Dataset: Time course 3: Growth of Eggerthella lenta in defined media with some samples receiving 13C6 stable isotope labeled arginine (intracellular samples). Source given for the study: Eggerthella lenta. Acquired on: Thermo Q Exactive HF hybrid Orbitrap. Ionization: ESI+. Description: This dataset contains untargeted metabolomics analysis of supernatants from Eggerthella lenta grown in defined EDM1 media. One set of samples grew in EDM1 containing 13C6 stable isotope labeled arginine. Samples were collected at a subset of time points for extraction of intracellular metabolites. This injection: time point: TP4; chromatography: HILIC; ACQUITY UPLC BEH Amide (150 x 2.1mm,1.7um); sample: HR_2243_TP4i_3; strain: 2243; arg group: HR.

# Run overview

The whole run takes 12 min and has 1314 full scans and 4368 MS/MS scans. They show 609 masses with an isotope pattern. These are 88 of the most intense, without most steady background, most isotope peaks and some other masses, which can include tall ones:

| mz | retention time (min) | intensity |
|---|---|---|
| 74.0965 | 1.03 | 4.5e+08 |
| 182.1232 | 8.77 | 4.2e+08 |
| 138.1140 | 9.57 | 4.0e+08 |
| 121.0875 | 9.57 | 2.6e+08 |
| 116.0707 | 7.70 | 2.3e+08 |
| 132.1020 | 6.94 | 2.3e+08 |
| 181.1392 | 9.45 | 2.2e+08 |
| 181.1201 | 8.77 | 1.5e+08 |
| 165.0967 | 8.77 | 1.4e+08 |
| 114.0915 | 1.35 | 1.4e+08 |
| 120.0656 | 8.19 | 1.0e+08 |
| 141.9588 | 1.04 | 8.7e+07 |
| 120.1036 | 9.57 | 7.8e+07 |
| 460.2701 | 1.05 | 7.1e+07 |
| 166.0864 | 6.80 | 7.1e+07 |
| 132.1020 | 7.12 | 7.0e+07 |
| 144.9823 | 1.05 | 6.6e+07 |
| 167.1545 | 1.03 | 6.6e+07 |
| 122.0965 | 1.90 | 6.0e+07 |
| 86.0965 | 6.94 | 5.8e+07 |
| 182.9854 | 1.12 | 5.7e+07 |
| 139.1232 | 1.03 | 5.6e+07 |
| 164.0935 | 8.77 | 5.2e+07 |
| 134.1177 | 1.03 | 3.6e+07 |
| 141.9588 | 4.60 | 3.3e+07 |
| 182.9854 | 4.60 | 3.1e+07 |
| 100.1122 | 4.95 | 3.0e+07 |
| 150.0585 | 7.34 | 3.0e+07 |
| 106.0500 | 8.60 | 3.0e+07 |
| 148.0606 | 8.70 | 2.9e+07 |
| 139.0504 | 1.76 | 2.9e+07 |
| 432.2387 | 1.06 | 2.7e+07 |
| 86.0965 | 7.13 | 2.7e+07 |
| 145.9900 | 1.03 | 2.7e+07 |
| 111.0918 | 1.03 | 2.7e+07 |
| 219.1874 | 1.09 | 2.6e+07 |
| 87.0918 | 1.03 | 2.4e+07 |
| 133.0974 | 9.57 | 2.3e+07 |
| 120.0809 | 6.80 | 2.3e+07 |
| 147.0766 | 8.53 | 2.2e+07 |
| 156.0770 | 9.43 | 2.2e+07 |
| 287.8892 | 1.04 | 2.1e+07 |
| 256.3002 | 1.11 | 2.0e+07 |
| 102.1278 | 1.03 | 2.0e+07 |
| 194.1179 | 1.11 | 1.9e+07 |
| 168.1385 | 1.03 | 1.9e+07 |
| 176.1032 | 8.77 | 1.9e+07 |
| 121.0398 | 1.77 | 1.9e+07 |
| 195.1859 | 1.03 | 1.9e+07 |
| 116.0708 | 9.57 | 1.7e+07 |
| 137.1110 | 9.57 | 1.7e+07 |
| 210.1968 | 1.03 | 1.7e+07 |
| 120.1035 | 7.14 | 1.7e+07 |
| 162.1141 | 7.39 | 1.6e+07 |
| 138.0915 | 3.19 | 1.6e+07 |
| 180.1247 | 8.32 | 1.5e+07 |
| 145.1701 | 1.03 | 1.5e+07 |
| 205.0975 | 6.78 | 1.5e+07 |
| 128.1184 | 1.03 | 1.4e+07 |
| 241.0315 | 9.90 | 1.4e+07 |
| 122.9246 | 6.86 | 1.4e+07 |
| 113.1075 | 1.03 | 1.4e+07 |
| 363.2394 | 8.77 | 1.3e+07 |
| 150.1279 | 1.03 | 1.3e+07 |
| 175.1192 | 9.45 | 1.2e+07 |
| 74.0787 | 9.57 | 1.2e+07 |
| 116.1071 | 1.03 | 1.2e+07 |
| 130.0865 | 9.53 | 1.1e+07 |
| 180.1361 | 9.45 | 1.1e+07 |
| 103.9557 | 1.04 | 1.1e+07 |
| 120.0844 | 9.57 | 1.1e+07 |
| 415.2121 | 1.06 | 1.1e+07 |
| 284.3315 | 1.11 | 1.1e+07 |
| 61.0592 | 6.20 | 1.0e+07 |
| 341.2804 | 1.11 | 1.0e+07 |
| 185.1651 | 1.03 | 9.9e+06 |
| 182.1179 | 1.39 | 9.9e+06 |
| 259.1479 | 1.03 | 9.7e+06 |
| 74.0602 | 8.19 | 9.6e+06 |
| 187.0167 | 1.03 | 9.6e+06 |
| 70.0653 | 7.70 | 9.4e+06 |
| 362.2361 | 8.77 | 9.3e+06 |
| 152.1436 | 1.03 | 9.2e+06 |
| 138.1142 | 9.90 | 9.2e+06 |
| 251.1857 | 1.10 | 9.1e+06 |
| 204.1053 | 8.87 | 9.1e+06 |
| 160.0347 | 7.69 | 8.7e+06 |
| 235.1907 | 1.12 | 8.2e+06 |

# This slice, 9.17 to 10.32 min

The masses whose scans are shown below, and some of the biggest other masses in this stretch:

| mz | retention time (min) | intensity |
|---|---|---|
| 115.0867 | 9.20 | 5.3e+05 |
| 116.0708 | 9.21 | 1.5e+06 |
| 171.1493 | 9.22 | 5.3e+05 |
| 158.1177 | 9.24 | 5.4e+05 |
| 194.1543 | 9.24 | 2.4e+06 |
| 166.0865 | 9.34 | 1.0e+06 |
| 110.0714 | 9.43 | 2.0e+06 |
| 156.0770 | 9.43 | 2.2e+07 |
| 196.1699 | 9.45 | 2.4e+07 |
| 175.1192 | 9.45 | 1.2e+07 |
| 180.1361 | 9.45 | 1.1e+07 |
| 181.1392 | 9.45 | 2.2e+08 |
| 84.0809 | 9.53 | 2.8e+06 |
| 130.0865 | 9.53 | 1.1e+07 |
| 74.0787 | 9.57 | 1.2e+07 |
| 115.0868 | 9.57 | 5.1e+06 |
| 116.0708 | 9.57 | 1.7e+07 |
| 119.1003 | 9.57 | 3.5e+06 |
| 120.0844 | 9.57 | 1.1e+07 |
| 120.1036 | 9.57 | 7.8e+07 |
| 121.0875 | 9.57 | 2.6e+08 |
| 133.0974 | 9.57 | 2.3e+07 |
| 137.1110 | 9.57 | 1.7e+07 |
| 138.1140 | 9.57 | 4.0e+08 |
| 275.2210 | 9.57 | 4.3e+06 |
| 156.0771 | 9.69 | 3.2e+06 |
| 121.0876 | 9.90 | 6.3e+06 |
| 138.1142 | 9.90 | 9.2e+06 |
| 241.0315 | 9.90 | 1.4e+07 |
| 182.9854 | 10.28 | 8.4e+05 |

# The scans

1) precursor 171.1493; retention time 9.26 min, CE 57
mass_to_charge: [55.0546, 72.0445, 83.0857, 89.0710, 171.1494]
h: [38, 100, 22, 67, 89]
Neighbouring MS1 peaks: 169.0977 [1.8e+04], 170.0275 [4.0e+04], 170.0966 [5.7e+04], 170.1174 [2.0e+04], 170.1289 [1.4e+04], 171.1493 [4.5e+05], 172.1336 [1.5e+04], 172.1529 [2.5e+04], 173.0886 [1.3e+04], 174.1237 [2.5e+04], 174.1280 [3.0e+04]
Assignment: Ion C9H19N2O+, likely [M+H]+ of C9H18N2O; structure open.
Ranked candidates for C9H18N2O [M+H]+: 0.28 3-Cyclohexyl-1,1-dimethylurea, CN(C)C(=O)NC1CCCCC1 | 0.72 other

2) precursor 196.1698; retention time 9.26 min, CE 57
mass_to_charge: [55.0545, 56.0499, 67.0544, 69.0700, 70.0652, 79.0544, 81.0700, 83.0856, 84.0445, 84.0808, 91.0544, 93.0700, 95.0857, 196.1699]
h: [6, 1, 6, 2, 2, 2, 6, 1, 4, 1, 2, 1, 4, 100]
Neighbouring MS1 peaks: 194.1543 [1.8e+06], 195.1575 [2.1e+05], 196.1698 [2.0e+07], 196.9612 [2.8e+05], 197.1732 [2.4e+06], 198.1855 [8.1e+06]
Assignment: Ion C12H22NO+, likely [M+H]+ of C12H21NO; structure open.
Ranked candidates for C12H21NO [M+H]+: 0.16 5-[(E)-oct-1-enyl]pyrrolidin-2-one, CCCCCCC=CC1CCC(=O)N1 | 0.84 other

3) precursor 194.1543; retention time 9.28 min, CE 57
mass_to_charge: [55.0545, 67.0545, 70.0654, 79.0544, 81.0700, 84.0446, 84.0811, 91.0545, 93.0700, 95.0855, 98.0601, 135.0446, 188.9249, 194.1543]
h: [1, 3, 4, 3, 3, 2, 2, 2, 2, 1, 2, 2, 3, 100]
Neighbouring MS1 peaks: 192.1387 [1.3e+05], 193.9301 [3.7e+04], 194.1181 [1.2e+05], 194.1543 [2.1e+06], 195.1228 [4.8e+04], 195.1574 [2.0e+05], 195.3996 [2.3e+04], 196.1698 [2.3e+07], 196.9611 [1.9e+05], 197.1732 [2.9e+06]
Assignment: Ion C12H20NO+, likely [M+H]+ of C12H19NO; structure open.
Ranked candidates for C12H19NO [M+H]+: 0.15 1-azatricyclo[7.3.1.05,13]tridecan-2-one, O=C1CCC2CCCC3CCCN1C32 | 0.06 4-methyl-9-azatricyclo[7.3.0.03,5]dodecan-8-one, CC1C2CCC(=O)N3CCCC3CC12 | 0.05 C=CCC1CCCC(=O)N2CCCC12 | 0.74 other

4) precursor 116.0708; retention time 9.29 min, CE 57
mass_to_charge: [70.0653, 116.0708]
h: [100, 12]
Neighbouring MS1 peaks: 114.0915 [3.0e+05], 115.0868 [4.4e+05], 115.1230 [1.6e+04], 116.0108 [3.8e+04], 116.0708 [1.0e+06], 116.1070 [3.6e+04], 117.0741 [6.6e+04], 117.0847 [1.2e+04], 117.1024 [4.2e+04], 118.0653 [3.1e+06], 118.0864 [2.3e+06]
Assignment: [M+H]+ of C5H9NO2: Proline, O=C(O)C1CCCN1. Class: Carboxylic acids and derivatives.
Ranked candidates for C5H9NO2 [M+H]+: 0.92 Proline, O=C(O)C1CCCN1 | 0.08 other

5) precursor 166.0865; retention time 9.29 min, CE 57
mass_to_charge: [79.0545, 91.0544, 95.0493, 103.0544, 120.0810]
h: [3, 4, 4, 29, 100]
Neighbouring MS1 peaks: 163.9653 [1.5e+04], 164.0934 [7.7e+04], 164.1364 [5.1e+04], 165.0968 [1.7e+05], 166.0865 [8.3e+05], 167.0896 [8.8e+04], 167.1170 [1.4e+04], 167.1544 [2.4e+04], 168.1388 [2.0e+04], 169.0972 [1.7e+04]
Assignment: [M+H]+, C9H11NO2, NC(Cc1ccccc1)C(=O)O, Phenylalanine [level 2]

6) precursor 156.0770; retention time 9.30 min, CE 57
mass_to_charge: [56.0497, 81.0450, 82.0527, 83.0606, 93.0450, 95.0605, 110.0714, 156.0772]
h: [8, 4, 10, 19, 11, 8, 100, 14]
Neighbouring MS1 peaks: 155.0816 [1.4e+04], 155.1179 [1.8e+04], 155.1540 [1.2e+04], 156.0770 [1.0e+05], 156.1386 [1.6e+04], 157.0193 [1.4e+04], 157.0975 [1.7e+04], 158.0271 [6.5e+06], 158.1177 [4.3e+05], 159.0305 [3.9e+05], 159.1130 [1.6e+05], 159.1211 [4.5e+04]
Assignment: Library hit: histidine; C6H9N3O2; [M+H]+; C(c1cnc[nH]1)C(N)C(=O)O.

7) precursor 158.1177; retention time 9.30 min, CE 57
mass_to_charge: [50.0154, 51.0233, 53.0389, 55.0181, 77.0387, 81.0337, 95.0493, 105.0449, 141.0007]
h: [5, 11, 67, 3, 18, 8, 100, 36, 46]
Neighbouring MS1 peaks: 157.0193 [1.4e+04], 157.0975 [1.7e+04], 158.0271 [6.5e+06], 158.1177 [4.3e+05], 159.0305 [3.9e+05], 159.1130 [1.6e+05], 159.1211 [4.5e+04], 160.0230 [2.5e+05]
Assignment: Composition C8H16NO2+; not identified further.

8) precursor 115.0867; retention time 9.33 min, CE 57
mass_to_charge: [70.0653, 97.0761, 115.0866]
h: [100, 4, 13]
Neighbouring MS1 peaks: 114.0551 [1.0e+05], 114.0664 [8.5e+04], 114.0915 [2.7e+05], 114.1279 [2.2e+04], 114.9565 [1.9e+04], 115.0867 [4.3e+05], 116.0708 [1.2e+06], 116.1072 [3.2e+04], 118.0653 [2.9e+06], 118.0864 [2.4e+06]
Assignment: Composition C5H11N2O+; not identified further.
Ranked candidates: 0.38 3-aminopiperidin-2-one, NC1CCCNC1=O as [M+H]+ | 0.25 Ornithine, NCCCC(N)C(=O)O as [M+H-H2O]+ | 0.37 other

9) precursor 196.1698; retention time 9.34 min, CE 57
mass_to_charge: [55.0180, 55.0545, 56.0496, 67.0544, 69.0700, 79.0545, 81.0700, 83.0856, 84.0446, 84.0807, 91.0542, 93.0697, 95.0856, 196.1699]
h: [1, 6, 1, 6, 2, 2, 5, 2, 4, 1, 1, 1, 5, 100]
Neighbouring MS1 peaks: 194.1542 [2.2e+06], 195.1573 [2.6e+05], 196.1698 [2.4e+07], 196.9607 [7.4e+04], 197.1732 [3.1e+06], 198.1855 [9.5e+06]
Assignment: Ion C12H22NO+, likely [M+H]+ of C12H21NO; structure open.
Ranked candidates for C12H21NO [M+H]+: 0.16 5-[(E)-oct-1-enyl]pyrrolidin-2-one, CCCCCCC=CC1CCC(=O)N1 | 0.84 other

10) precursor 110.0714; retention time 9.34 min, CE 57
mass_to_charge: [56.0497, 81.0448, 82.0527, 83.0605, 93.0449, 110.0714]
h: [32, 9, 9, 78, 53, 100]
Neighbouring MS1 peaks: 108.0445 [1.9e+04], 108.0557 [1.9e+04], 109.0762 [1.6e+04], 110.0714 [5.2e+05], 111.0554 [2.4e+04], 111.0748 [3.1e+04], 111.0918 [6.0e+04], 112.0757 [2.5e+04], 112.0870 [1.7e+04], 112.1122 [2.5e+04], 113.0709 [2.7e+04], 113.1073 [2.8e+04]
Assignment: Elutes with scan 6, which has this ion among its fragments, so it may be a piece broken off in the ion source. Going by this scan only: Composition C5H8N3+; not identified further. Possibly formed in the source.

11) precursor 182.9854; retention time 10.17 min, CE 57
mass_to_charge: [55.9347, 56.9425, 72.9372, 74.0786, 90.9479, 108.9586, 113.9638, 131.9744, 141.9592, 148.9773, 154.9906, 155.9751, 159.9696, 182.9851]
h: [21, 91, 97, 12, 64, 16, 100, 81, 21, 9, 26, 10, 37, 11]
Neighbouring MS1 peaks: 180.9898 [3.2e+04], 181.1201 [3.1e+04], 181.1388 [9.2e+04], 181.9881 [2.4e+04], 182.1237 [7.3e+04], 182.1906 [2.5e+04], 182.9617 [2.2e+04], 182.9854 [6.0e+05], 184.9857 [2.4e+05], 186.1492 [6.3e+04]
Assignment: Likely inorganic or metal-containing ion.

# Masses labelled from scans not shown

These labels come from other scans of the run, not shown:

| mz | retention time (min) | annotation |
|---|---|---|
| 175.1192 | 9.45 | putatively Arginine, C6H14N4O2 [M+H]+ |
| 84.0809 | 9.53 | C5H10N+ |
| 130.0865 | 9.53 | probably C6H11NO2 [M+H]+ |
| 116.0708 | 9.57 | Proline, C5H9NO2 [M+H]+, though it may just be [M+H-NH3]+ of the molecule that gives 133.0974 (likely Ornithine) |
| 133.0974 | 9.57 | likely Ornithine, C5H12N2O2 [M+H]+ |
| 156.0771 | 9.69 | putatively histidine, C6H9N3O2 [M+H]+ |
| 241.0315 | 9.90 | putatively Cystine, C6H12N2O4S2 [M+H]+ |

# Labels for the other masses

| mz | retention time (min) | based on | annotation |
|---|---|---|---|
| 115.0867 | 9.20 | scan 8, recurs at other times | C5H11N2O+ (perhaps background, or a peak's tail) |
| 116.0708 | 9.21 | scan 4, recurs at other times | Proline, C5H9NO2 [M+H]+ (perhaps background, or a peak's tail) |
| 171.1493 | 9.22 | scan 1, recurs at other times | probably C9H18N2O [M+H]+ (perhaps background, or a peak's tail) |
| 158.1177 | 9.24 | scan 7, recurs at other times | C8H16NO2+ (perhaps background, or a peak's tail) |
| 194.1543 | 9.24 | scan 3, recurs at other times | probably C12H19NO [M+H]+ (perhaps background, or a peak's tail) |
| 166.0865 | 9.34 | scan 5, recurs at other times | putatively Phenylalanine, C9H11NO2 [M+H]+ (perhaps background, or a peak's tail) |
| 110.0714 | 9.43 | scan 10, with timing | C5H8N3+, probably an in-source fragment of the molecule that gives 156.0770 (putatively histidine) |
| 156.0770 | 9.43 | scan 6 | putatively histidine, C6H9N3O2 [M+H]+ |
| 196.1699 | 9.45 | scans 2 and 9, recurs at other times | probably C12H21NO [M+H]+ (perhaps background, or a peak's tail) |
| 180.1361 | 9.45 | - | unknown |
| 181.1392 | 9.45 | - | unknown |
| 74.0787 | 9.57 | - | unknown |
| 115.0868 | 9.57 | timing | probably [M+H-H2O]+ of the molecule that gives 133.0974 (likely Ornithine) |
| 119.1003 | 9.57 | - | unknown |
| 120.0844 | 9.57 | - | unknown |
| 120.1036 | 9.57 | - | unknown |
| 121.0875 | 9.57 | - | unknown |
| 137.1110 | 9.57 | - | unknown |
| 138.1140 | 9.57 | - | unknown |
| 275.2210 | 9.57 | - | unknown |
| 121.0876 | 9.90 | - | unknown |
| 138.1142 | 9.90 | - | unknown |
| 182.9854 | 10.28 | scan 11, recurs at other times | probably an inorganic or metal-containing ion (perhaps background, or a peak's tail) |

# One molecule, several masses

- At 9.43 min, 2 masses probably come from one molecule, putatively histidine (C6H9N3O2): 156.0770 [M+H]+ and 110.0714 fragment.
- At 9.57 min, 2 masses probably come from one molecule, likely Ornithine (C5H12N2O2): 133.0974 [M+H]+ and 115.0868 [M+H-H2O]+.